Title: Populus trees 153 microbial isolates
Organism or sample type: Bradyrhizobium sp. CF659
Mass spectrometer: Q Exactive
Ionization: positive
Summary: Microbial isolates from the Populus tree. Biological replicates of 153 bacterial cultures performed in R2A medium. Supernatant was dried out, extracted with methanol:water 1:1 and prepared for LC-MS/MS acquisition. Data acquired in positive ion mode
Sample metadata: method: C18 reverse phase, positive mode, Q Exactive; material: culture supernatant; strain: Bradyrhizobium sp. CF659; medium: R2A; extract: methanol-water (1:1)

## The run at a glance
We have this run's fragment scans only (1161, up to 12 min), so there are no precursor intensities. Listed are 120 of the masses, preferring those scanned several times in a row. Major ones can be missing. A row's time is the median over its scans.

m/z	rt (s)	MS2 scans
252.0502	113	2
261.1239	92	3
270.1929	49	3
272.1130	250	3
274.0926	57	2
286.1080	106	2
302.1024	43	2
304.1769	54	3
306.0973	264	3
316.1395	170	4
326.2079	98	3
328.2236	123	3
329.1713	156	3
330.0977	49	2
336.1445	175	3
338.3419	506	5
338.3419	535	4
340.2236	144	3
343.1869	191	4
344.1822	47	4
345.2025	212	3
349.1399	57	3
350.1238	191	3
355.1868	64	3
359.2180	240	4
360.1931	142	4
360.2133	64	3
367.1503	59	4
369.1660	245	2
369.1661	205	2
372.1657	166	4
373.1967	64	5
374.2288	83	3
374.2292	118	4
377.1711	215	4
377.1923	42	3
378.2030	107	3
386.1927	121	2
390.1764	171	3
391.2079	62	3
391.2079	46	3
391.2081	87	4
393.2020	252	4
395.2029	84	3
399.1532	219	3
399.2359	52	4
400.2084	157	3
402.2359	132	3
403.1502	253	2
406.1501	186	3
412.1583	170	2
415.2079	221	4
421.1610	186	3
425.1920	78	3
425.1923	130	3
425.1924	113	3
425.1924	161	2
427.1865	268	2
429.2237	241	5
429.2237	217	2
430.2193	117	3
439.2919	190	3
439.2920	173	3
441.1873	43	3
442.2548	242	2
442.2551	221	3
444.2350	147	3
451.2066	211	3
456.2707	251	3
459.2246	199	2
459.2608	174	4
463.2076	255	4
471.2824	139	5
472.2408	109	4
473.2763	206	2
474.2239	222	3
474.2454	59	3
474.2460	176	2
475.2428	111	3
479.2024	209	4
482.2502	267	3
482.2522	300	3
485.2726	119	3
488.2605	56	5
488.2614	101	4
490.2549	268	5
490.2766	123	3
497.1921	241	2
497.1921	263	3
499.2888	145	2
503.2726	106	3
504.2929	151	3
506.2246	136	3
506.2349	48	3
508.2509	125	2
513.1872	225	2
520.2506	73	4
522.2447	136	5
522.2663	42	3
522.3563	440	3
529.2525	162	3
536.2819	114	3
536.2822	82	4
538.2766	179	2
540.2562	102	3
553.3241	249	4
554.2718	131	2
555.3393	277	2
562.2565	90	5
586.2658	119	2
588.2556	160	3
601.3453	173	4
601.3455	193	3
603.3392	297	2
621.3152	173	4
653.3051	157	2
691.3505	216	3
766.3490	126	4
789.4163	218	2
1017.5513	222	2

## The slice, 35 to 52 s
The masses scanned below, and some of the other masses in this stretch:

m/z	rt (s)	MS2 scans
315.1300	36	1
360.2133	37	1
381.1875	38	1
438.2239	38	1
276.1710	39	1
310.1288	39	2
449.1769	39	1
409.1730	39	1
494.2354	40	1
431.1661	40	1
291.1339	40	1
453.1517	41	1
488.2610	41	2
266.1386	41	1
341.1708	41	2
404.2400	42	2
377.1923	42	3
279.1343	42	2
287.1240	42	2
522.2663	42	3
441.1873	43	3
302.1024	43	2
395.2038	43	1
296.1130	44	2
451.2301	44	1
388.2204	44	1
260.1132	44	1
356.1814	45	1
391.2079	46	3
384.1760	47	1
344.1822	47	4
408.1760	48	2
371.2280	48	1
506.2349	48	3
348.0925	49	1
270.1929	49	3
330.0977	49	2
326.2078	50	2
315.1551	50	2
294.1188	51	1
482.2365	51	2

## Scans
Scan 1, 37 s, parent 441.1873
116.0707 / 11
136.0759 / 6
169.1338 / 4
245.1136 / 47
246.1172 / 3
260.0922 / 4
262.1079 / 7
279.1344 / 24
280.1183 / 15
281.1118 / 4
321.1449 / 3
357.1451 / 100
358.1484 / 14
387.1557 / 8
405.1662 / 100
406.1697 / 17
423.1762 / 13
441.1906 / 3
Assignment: Likely formula C20H28N2O9 ([M+H]+, ion C20H29N2O9+).
Peak assignments:
441.1906 = C20H29N2O9+ (precursor)
423.1762 = C20H27N2O8+ (loss of H2O)
405.1662 = C20H25N2O7+ (loss of 2 H2O)
387.1557 = C20H23N2O6+ (loss of 3 H2O)
357.1451 = C19H21N2O5+
280.1183 = C14H18NO5+
279.1344 = C14H19N2O4+
262.1079 = C14H16NO4+
245.1136 = C10H17N2O5+
169.1338 = C9H17N2O+
136.0759 = C8H10NO+
116.0707 = C5H10NO2+

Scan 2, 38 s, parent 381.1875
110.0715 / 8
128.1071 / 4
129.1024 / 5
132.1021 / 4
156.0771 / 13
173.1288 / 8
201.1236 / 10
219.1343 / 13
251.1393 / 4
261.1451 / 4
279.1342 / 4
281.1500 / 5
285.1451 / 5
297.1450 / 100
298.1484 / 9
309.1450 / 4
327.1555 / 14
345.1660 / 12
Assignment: Likely formula C15H28N2O9 ([M+H]+, ion C15H29N2O9+).
Peak assignments:
345.1660 = C15H25N2O7+ (loss of 2 H2O)
327.1555 = C15H23N2O6+ (loss of 3 H2O)
297.1450 = C14H21N2O5+
285.1451 = C13H21N2O5+
281.1500 = C14H21N2O4+
251.1393 = C13H19N2O3+
219.1343 = C9H19N2O4+
201.1236 = C9H17N2O3+
173.1288 = C8H17N2O2+
128.1071 = C7H14NO+

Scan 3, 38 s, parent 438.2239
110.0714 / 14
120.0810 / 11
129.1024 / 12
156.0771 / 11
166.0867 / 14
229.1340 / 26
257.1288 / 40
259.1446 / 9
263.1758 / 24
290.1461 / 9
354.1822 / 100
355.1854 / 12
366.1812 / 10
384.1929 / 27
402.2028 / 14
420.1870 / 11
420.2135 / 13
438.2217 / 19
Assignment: Likely formula C21H31N3O7 ([M+H]+, ion C21H32N3O7+).
Peak assignments:
438.2217 = C21H32N3O7+ (precursor)
420.2135 = C21H30N3O6+ (loss of H2O)
402.2028 = C21H28N3O5+ (loss of 2 H2O)
384.1929 = C21H26N3O4+ (loss of 3 H2O)
366.1812 = C21H24N3O3+
354.1822 = C20H24N3O3+
263.1758 = C15H23N2O2+
259.1446 = C15H19N2O2+
257.1288 = C15H17N2O2+
229.1340 = C14H17N2O+
166.0867 = C9H12NO2+
156.0771 = C6H10N3O2+
110.0714 = C5H8N3+

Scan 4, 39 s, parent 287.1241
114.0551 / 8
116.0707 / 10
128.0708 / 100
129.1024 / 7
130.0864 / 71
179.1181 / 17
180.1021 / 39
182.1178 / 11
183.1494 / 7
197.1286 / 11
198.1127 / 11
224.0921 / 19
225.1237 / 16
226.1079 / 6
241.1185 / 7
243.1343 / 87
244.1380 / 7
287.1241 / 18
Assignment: The ion is C12H19N2O6+. Likely class: Carboxylic acids and derivatives.
Peak assignments:
287.1241 = C12H19N2O6+ (precursor)
243.1343 = C11H19N2O4+ (loss of CO2)
241.1185 = C11H17N2O4+ (loss of CH2O2)
226.1079 = C11H16NO4+ (loss of CH3NO2)
225.1237 = C11H17N2O3+ (loss of CH2O3)
224.0921 = C11H14NO4+ (loss of CH5NO2)
198.1127 = C10H16NO3+ (loss of C2H3NO3)
197.1286 = C10H17N2O2+ (loss of C2H2O4)
182.1178 = C10H16NO2+
180.1021 = C10H14NO2+
179.1181 = C10H15N2O+
130.0864 = C6H12NO2+
128.0708 = C6H10NO2+
116.0707 = C5H10NO2+
114.0551 = C5H8NO2+

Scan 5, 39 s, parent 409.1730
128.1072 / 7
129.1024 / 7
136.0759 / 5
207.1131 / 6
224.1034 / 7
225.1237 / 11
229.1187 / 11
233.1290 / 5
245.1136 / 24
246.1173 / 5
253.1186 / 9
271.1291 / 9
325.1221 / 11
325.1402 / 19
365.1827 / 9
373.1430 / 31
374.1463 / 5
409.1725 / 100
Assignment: Tentative composition C18H25N4O7+. A better scan would help confirm this.
Peak assignments:
409.1725 = C18H25N4O7+ (precursor)
365.1827 = C17H25N4O5+ (loss of CO2)
325.1402 = C15H21N2O6+ (loss of C3H4N2O)
271.1291 = C12H19N2O5+
253.1186 = C12H17N2O4+
245.1136 = C10H17N2O5+
233.1290 = C13H17N2O2+
229.1187 = C10H17N2O4+
225.1237 = C11H17N2O3+
224.1034 = C10H14N3O3+
207.1131 = C11H15N2O2+
136.0759 = C8H10NO+
128.1072 = C7H14NO+

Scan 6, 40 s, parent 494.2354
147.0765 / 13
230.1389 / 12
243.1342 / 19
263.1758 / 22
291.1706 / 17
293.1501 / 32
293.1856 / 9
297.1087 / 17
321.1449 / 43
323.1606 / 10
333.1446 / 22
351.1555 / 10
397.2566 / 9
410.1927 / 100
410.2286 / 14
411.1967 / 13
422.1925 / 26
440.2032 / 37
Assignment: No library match. No confident formula. Neutral losses: 3 H2O to 440.2032. By mass alone: 147.0765 C5H11N2O3+.

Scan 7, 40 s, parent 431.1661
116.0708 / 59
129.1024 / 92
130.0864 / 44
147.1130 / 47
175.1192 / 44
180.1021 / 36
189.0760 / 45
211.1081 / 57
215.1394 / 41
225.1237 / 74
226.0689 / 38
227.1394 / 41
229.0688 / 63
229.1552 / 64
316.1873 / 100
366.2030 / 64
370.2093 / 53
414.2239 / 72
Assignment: Likely formula C18H26N2O10 ([M+H]+, ion C18H27N2O10+). A better scan would help confirm this.
Peak assignments:
229.1552 = C11H21N2O3+
227.1394 = C11H19N2O3+
225.1237 = C11H17N2O3+
215.1394 = C10H19N2O3+
211.1081 = C10H15N2O3+
189.0760 = C8H13O5+
180.1021 = C10H14NO2+
147.1130 = C6H15N2O2+
130.0864 = C6H12NO2+
116.0708 = C5H10NO2+

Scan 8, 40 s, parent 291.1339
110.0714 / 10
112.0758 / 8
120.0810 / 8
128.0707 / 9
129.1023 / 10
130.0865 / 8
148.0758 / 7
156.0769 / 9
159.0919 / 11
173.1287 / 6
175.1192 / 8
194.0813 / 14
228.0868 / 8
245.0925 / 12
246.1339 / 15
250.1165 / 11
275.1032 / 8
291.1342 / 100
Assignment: Likely formula C15H18N2O4 ([M+H]+, ion C15H19N2O4+). A better scan would help confirm this.
Ranked candidates for C15H18N2O4 [M+H]+:
2-(butanoylamino)-3-(5-hydroxy-1H-indol-3-yl)propanoic acid, CCCC(=O)NC(Cc1c[nH]c2ccc(O)cc12)C(=O)O 0.23
none of these 0.77
Peak assignments:
291.1342 = C15H19N2O4+ (precursor)
275.1032 = C14H15N2O4+ (loss of CH4)
245.0925 = C13H13N2O3+ (loss of C2H6O)
194.0813 = C10H12NO3+ (loss of C5H7NO)
159.0919 = C10H11N2+
148.0758 = C9H10NO+
130.0865 = C6H12NO2+
128.0707 = C6H10NO2+
112.0758 = C6H10NO+

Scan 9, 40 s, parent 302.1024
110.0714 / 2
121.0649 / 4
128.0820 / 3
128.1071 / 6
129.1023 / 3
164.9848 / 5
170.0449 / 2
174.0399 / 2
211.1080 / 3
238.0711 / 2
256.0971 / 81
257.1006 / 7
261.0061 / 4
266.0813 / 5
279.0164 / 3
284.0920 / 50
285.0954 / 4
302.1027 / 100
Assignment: Likely formula C16H15NO5 ([M+H]+, ion C16H16NO5+).
Peak assignments:
302.1027 = C16H16NO5+ (precursor)
284.0920 = C16H14NO4+ (loss of H2O)
266.0813 = C16H12NO3+ (loss of 2 H2O)
256.0971 = C15H14NO3+ (loss of CH2O2)
121.0649 = C8H9O+

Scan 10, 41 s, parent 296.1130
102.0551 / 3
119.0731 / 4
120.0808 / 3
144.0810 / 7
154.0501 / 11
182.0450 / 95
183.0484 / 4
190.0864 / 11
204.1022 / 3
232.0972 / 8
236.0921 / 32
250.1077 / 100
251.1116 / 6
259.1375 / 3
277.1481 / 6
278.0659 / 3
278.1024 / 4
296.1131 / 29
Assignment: [M+H]+ of C14H17NO6; best candidate, uncertain: 2-[[(1R)-1-carboxy-2-phenylethyl]amino]pentanedioic acid, O=C(O)CCC(NC(Cc1ccccc1)C(=O)O)C(=O)O. Likely class: Carboxylic acids and derivatives.
Ranked candidates for C14H17NO6 [M+H]+:
2-[[(1R)-1-carboxy-2-phenylethyl]amino]pentanedioic acid, O=C(O)CCC(NC(Cc1ccccc1)C(=O)O)C(=O)O 0.56
2-[(1-carboxy-3-phenylpropyl)amino]butanedioic acid, O=C(O)CC(NC(CCc1ccccc1)C(=O)O)C(=O)O 0.04
none of these 0.40
Peak assignments:
296.1131 = C14H18NO6+ (precursor)
278.1024 = C14H16NO5+ (loss of H2O)
250.1077 = C13H16NO4+ (loss of CH2O2)
236.0921 = C12H14NO4+ (loss of C2H4O2)
232.0972 = C13H14NO3+ (loss of CH2O2 + H2O)
190.0864 = C11H12NO2+
182.0450 = C8H8NO4+
154.0501 = C7H8NO3+
144.0810 = C10H10N+

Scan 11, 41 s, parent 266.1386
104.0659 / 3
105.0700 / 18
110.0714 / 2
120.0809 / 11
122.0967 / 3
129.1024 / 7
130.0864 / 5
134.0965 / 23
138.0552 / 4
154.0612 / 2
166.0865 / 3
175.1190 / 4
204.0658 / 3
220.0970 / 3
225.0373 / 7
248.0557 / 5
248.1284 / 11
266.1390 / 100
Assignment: Tentative composition C14H20NO4+.
Peak assignments:
266.1390 = C14H20NO4+ (precursor)
248.1284 = C14H18NO3+ (loss of H2O)
220.0970 = C12H14NO3+ (loss of C2H6O)
204.0658 = C11H10NO3+
166.0865 = C9H12NO2+
138.0552 = C7H8NO2+
134.0965 = C9H12N+
130.0864 = C6H12NO2+
122.0967 = C8H12N+
105.0700 = C8H9+

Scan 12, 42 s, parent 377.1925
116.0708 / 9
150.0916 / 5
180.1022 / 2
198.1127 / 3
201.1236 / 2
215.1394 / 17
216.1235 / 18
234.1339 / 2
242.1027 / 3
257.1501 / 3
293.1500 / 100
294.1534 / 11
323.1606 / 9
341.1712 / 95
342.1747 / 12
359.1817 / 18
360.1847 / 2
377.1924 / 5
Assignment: Likely formula C16H28N2O8 ([M+H]+, ion C16H29N2O8+). Likely class: Carboxylic acids and derivatives.
Ranked candidates for C16H28N2O8 [M+H]+:
CC(C)C(NCC(=O)C(O)C(O)C(O)CO)C(=O)N1CCCC1C(=O)O (in silico) 0.12
none of these 0.88
Peak assignments:
377.1924 = C16H29N2O8+ (precursor)
359.1817 = C16H27N2O7+ (loss of H2O)
341.1712 = C16H25N2O6+ (loss of 2 H2O)
323.1606 = C16H23N2O5+ (loss of 3 H2O)
293.1500 = C15H21N2O4+
216.1235 = C10H18NO4+
215.1394 = C10H19N2O3+
150.0916 = C9H12NO+
116.0708 = C5H10NO2+

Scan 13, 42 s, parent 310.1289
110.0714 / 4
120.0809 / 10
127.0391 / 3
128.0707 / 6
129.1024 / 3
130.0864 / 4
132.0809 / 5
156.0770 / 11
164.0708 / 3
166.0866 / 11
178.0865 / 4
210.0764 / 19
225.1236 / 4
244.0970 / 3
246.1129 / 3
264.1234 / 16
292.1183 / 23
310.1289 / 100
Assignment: Likely formula C15H19NO6 ([M+H]+, ion C15H20NO6+). Likely class: Carboxylic acids and derivatives.
Peak assignments:
310.1289 = C15H20NO6+ (precursor)
292.1183 = C15H18NO5+ (loss of H2O)
264.1234 = C14H18NO4+ (loss of CH2O2)
246.1129 = C14H16NO3+ (loss of CH2O2 + H2O)
244.0970 = C14H14NO3+
210.0764 = C10H12NO4+
178.0865 = C10H12NO2+
166.0866 = C9H12NO2+
164.0708 = C9H10NO2+
132.0809 = C9H10N+
130.0864 = C6H12NO2+
128.0707 = C6H10NO2+
127.0391 = C6H7O3+

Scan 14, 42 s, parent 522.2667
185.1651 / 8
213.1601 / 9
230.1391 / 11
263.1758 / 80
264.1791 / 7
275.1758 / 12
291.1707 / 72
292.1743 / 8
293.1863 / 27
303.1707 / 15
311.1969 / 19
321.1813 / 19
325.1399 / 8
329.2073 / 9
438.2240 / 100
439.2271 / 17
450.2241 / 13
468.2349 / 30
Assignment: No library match. No confident formula. Neutral losses: 3 H2O to 468.2349.

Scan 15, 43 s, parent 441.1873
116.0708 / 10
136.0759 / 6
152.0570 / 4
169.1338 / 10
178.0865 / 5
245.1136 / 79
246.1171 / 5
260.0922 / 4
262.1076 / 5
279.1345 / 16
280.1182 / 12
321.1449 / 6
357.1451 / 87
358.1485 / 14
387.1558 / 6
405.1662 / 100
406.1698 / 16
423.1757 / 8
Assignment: Likely formula C20H28N2O9 ([M+H]+, ion C20H29N2O9+).
Peak assignments:
423.1757 = C20H27N2O8+ (loss of H2O)
405.1662 = C20H25N2O7+ (loss of 2 H2O)
387.1558 = C20H23N2O6+ (loss of 3 H2O)
357.1451 = C19H21N2O5+
321.1449 = C16H21N2O5+
280.1182 = C14H18NO5+
279.1345 = C14H19N2O4+
262.1076 = C14H16NO4+
245.1136 = C10H17N2O5+
178.0865 = C10H12NO2+
169.1338 = C9H17N2O+
136.0759 = C8H10NO+
116.0708 = C5H10NO2+

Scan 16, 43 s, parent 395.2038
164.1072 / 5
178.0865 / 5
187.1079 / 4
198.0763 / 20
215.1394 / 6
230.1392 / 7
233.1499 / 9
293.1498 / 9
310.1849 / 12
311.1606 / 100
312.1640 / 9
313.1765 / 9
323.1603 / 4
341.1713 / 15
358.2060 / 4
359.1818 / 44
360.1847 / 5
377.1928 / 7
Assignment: Tentative composition C16H31N2O9+.
Peak assignments:
377.1928 = C16H29N2O8+ (loss of H2O)
359.1818 = C16H27N2O7+ (loss of 2 H2O)
341.1713 = C16H25N2O6+ (loss of 3 H2O)
323.1603 = C16H23N2O5+
313.1765 = C15H25N2O5+
311.1606 = C15H23N2O5+
310.1849 = C13H28NO7+ (loss of C3H3NO2)
293.1498 = C15H21N2O4+
233.1499 = C10H21N2O4+
230.1392 = C11H20NO4+
215.1394 = C10H19N2O3+
198.0763 = C9H12NO4+
178.0865 = C10H12NO2+
164.1072 = C10H14NO+

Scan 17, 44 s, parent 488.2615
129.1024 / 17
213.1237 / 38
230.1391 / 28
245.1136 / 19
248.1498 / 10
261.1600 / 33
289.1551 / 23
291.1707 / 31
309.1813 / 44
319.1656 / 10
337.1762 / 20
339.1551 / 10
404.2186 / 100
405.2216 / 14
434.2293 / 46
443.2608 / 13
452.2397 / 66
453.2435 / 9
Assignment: Likely formula C22H37N3O9 ([M+H]+, ion C22H38N3O9+).
Peak assignments:
452.2397 = C22H34N3O7+ (loss of 2 H2O)
434.2293 = C22H32N3O6+ (loss of 3 H2O)
404.2186 = C21H30N3O5+
339.1551 = C16H23N2O6+
337.1762 = C17H25N2O5+
309.1813 = C16H25N2O4+
291.1707 = C16H23N2O3+
261.1600 = C15H21N2O2+
248.1498 = C11H22NO5+
245.1136 = C10H17N2O5+
230.1391 = C11H20NO4+
213.1237 = C10H17N2O3+

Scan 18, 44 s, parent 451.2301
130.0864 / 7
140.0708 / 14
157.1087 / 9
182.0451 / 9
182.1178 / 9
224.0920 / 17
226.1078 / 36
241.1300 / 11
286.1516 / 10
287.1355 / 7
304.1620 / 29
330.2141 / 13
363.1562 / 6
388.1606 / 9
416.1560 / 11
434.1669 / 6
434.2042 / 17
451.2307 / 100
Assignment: Tentative composition C20H31N6O6+.
Ranked candidates for C20H30N6O6 [M+H]+:
Arg-Glu-Phe, NC(N)=NCCCC(N)C(=O)NC(CCC(=O)O)C(=O)NC(Cc1ccccc1)C(=O)O 0.14
Glu-Arg-Phe, NC(N)=NCCCC(NC(=O)C(N)CCC(=O)O)C(=O)NC(Cc1ccccc1)C(=O)O 0.10
none of these 0.76
Peak assignments:
451.2307 = C20H31N6O6+ (precursor)
434.2042 = C20H28N5O6+ (loss of NH3)
388.1606 = C18H22N5O5+
330.2141 = C14H28N5O4+
304.1620 = C11H22N5O5+
287.1355 = C11H19N4O5+
286.1516 = C11H20N5O4+
241.1300 = C10H17N4O3+
226.1078 = C11H16NO4+
224.0920 = C11H14NO4+
182.1178 = C10H16NO2+
182.0451 = C8H8NO4+
157.1087 = C6H13N4O+
140.0708 = C7H10NO2+
130.0864 = C6H12NO2+

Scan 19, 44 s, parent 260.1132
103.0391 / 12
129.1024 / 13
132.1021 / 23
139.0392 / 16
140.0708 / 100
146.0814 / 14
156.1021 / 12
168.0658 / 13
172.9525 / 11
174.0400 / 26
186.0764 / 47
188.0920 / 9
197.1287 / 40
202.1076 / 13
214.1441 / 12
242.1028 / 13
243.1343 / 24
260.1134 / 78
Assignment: The ion is C11H18NO6+. Likely class: Carboxylic acids and derivatives.
Peak assignments:
260.1134 = C11H18NO6+ (precursor)
242.1028 = C11H16NO5+ (loss of H2O)
202.1076 = C9H16NO4+ (loss of C2H2O2)
188.0920 = C8H14NO4+ (loss of C3H4O2)
186.0764 = C8H12NO4+ (loss of C3H6O2)
174.0400 = C6H8NO5+ (loss of C5H10O)
168.0658 = C8H10NO3+ (loss of C3H8O3)
156.1021 = C8H14NO2+
146.0814 = C6H12NO3+
140.0708 = C7H10NO2+
139.0392 = C7H7O3+
132.1021 = C6H14NO2+
103.0391 = C4H7O3+

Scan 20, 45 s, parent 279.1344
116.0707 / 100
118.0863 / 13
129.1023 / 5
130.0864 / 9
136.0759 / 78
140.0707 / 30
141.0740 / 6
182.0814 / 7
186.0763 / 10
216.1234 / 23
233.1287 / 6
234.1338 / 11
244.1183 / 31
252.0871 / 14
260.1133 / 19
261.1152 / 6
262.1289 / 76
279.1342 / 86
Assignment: Likely formula C14H18N2O4 ([M+H]+, ion C14H19N2O4+). Likely class: Carboxylic acids and derivatives.
Ranked candidates for C14H18N2O4 [M+H]+:
tyrosyl-proline, NC(Cc1ccc(O)cc1)C(=O)N1CCCC1C(=O)O 0.11
none of these 0.89
Peak assignments:
279.1342 = C14H19N2O4+ (precursor)
233.1287 = C13H17N2O2+ (loss of CH2O2)
186.0763 = C8H12NO4+ (loss of C6H7N)
182.0814 = C9H12NO3+ (loss of C5H7NO)
140.0707 = C7H10NO2+
136.0759 = C8H10NO+
130.0864 = C6H12NO2+
118.0863 = C5H12NO2+
116.0707 = C5H10NO2+

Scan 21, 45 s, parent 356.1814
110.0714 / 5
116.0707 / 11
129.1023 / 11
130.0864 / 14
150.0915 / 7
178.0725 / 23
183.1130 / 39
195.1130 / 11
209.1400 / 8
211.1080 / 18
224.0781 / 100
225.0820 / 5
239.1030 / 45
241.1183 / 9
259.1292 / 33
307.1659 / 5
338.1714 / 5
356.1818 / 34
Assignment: Likely formula C16H25N3O6 ([M+H]+, ion C16H26N3O6+).
Peak assignments:
356.1818 = C16H26N3O6+ (precursor)
338.1714 = C16H24N3O5+ (loss of H2O)
259.1292 = C11H19N2O5+ (loss of C5H7NO)
241.1183 = C11H17N2O4+
239.1030 = C11H15N2O4+
211.1080 = C10H15N2O3+
195.1130 = C10H15N2O2+
183.1130 = C9H15N2O2+
150.0915 = C9H12NO+
130.0864 = C6H12NO2+
116.0707 = C5H10NO2+
110.0714 = C5H8N3+

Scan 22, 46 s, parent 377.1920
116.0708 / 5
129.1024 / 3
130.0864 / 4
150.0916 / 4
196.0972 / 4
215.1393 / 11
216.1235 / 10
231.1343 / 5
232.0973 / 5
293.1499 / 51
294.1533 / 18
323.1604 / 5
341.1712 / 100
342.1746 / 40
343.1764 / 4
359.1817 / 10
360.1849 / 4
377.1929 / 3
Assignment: Likely formula C16H28N2O8 ([M+H]+, ion C16H29N2O8+). Likely class: Carboxylic acids and derivatives.
Ranked candidates for C16H28N2O8 [M+H]+:
CC(C)C(NCC(=O)C(O)C(O)C(O)CO)C(=O)N1CCCC1C(=O)O (in silico) 0.12
none of these 0.88
Peak assignments:
377.1929 = C16H29N2O8+ (precursor)
359.1817 = C16H27N2O7+ (loss of H2O)
341.1712 = C16H25N2O6+ (loss of 2 H2O)
323.1604 = C16H23N2O5+ (loss of 3 H2O)
293.1499 = C15H21N2O4+
232.0973 = C13H14NO3+
231.1343 = C10H19N2O4+
216.1235 = C10H18NO4+
215.1393 = C10H19N2O3+
116.0708 = C5H10NO2+

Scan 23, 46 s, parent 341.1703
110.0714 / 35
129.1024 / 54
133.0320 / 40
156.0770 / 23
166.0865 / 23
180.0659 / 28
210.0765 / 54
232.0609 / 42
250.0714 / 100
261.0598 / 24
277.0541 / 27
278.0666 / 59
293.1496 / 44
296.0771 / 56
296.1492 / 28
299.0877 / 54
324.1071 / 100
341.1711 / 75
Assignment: Comes out with scan 12, and the two masses fit one molecule, C16H28N2O8, as [M+H]+ there and [M+H-2H2O]+ here. That would make the ion C16H25N2O6+.

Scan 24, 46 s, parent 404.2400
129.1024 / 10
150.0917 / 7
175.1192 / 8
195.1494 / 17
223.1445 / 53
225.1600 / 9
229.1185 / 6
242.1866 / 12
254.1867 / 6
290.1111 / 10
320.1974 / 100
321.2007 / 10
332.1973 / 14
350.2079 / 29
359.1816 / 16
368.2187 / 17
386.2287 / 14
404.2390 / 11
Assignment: Likely formula C18H33N3O7 ([M+H]+, ion C18H34N3O7+).
Peak assignments:
404.2390 = C18H34N3O7+ (precursor)
386.2287 = C18H32N3O6+ (loss of H2O)
368.2187 = C18H30N3O5+ (loss of 2 H2O)
359.1816 = C16H27N2O7+ (loss of C2H7N)
350.2079 = C18H28N3O4+ (loss of 3 H2O)
332.1973 = C18H26N3O3+
320.1974 = C17H26N3O3+
290.1111 = C11H18N2O7+•
254.1867 = C13H24N3O2+
242.1866 = C12H24N3O2+
229.1185 = C10H17N2O4+
225.1600 = C12H21N2O2+
223.1445 = C12H19N2O2+
195.1494 = C11H19N2O+
150.0917 = C9H12NO+

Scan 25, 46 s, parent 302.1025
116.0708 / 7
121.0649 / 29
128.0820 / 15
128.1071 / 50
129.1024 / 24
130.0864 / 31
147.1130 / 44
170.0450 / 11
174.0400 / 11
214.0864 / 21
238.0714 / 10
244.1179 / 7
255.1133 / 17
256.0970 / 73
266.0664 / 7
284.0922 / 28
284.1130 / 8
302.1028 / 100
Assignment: Tentative composition C16H16NO5+.

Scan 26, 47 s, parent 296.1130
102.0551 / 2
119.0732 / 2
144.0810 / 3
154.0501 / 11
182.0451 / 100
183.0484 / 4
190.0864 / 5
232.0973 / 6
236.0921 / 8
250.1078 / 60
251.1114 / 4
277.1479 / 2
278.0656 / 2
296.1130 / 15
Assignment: The ion is C14H18NO6+. Likely class: Carboxylic acids and derivatives.
Peak assignments:
296.1130 = C14H18NO6+ (precursor)
250.1078 = C13H16NO4+ (loss of CH2O2)
236.0921 = C12H14NO4+ (loss of C2H4O2)
232.0973 = C13H14NO3+ (loss of CH2O2 + H2O)
190.0864 = C11H12NO2+
182.0451 = C8H8NO4+
154.0501 = C7H8NO3+

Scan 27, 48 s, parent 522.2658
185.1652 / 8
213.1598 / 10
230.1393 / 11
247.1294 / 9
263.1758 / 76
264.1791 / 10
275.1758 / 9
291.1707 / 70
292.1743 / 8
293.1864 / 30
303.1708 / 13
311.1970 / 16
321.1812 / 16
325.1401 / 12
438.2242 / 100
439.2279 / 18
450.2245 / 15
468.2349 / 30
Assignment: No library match. No confident formula. Neutral losses: 3 H2O to 468.2349.

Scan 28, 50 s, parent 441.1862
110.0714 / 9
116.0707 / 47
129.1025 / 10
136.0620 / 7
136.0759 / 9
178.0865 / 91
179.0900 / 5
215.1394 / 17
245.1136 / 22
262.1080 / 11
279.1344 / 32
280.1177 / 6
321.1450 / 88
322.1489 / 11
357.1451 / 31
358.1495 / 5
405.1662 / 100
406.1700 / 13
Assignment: Likely formula C20H28N2O9 ([M+H]+, ion C20H29N2O9+). A better scan would help confirm this.
Peak assignments:
405.1662 = C20H25N2O7+ (loss of 2 H2O)
357.1451 = C19H21N2O5+
321.1450 = C16H21N2O5+
280.1177 = C14H18NO5+
279.1344 = C14H19N2O4+
262.1080 = C14H16NO4+
245.1136 = C10H17N2O5+
215.1394 = C10H19N2O3+
178.0865 = C10H12NO2+
136.0759 = C8H10NO+
116.0707 = C5H10NO2+

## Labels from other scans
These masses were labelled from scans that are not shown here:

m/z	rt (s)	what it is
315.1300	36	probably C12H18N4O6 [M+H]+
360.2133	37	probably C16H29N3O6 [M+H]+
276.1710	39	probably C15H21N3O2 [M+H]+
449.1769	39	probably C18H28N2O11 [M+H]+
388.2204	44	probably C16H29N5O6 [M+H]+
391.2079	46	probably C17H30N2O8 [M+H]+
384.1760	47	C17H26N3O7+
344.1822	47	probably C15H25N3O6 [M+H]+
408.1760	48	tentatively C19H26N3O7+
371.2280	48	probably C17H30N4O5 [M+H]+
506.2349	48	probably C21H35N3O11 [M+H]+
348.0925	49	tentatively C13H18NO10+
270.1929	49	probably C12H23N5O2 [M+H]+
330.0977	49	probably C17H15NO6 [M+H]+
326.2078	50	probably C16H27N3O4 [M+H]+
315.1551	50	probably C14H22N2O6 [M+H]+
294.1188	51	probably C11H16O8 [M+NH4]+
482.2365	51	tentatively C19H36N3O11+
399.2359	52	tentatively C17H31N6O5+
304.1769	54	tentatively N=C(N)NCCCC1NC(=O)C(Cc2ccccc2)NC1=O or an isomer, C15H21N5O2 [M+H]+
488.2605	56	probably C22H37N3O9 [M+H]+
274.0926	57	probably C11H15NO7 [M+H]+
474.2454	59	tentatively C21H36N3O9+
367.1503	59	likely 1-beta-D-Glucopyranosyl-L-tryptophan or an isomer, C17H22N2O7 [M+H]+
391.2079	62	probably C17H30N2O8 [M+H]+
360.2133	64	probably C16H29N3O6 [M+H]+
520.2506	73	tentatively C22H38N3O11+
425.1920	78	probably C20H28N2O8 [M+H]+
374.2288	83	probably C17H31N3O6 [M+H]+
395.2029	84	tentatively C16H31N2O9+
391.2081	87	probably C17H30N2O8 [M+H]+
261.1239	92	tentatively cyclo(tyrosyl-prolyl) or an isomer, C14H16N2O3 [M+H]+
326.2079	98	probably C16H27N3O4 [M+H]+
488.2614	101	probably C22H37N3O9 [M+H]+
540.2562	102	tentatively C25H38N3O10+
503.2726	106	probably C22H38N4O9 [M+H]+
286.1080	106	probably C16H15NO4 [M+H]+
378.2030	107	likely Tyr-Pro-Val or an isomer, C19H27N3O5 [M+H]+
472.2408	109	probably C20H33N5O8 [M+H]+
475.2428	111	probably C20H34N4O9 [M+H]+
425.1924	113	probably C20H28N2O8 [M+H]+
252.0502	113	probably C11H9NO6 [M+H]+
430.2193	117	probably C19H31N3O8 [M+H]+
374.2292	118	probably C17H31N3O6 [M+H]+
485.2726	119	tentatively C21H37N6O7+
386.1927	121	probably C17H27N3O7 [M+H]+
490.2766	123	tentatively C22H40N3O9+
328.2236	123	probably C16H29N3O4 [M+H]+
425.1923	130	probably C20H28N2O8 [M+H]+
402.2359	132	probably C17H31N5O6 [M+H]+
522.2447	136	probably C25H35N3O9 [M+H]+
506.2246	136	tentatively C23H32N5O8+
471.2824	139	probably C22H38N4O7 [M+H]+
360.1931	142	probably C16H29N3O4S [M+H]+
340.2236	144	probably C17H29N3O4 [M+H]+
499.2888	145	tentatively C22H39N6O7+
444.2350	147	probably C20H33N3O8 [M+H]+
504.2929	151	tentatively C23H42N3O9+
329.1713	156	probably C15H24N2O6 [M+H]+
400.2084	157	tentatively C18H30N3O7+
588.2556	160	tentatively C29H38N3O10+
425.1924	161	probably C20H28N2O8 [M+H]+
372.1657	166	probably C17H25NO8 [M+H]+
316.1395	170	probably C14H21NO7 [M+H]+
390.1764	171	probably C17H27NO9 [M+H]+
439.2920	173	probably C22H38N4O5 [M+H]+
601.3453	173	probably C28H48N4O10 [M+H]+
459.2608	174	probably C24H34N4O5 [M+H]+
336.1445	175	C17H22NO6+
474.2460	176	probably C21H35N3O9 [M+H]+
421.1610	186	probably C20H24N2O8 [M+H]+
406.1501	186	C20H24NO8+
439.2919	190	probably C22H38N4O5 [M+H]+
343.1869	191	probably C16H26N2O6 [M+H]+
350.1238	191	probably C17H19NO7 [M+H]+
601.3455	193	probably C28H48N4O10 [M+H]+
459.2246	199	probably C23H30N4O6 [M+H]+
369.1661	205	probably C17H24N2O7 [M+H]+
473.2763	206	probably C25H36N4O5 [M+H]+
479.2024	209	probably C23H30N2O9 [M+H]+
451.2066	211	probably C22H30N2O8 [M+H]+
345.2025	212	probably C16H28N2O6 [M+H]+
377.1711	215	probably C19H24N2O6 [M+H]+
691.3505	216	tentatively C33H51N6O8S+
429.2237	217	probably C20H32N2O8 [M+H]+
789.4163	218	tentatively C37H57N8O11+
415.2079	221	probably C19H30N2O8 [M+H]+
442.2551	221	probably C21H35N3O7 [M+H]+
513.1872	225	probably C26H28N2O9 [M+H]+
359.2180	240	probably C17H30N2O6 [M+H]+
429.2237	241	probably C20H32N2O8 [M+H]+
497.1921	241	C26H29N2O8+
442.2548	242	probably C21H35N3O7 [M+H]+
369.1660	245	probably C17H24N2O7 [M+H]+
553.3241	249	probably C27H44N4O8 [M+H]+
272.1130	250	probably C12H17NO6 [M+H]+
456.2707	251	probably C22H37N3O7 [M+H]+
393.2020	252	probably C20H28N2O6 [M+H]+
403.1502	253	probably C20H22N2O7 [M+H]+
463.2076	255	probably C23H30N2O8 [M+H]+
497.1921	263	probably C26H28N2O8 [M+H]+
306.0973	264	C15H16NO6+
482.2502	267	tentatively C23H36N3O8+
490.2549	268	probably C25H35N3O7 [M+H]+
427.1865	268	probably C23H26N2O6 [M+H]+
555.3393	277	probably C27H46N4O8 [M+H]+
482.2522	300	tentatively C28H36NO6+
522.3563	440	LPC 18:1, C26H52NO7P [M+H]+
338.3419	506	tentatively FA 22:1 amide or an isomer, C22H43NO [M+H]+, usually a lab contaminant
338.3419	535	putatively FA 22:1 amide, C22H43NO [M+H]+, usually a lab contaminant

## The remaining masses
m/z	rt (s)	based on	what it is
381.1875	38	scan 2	probably C15H28N2O9 [M+H]+
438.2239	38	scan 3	probably C21H31N3O7 [M+H]+
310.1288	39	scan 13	probably C15H19NO6 [M+H]+
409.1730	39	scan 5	tentatively C18H25N4O7+
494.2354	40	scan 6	unlabelled
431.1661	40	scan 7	probably C18H26N2O10 [M+H]+
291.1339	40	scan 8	probably C15H18N2O4 [M+H]+
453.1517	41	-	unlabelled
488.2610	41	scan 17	probably C22H37N3O9 [M+H]+
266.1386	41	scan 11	tentatively C14H20NO4+
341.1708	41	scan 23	tentatively C16H25N2O6+
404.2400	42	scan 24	probably C18H33N3O7 [M+H]+
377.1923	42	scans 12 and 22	probably C16H28N2O8 [M+H]+
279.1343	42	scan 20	probably C14H18N2O4 [M+H]+
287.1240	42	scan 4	C12H19N2O6+
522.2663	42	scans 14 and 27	unlabelled
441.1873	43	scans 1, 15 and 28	probably C20H28N2O9 [M+H]+
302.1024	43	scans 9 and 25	probably C16H15NO5 [M+H]+
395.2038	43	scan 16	tentatively C16H31N2O9+
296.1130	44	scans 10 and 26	tentatively 2-[[(1R)-1-carboxy-2-phenylethyl]amino]pentanedioic acid, C14H17NO6 [M+H]+
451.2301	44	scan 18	tentatively C20H31N6O6+
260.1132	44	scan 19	C11H18NO6+
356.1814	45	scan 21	probably C16H25N3O6 [M+H]+
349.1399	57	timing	probably [M+H-H2O]+ of the molecule that gives 367.1503 (likely 1-beta-D-Glucopyranosyl-L-tryptophan or an isomer)
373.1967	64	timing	probably [M+H-H2O]+ of the molecule that gives 391.2079 (C17H30N2O8)
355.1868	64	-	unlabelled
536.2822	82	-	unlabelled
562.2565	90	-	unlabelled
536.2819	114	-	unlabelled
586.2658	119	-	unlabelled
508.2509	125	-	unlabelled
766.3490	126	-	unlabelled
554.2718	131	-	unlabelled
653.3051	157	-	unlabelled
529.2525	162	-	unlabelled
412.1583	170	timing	probably [M+Na]+ of the molecule that gives 390.1764 (C17H27NO9)
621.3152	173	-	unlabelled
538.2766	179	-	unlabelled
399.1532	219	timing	probably [M+Na]+ of the molecule that gives 377.1711 (C19H24N2O6)
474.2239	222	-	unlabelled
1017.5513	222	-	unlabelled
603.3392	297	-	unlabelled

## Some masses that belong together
- At 59 s, 2 masses probably come from one molecule, likely 1-beta-D-Glucopyranosyl-L-tryptophan or an isomer (C17H22N2O7): 367.1503 [M+H]+ and 349.1399 [M+H-H2O]+.
- At 62 s, 2 masses probably come from one molecule, C17H30N2O8: 391.2079 [M+H]+ and 373.1967 [M+H-H2O]+.
- At 171 s, 2 masses probably come from one molecule, C17H27NO9: 390.1764 [M+H]+ and 412.1583 [M+Na]+.
- At 215 s, 2 masses probably come from one molecule, C19H24N2O6: 377.1711 [M+H]+ and 399.1532 [M+Na]+.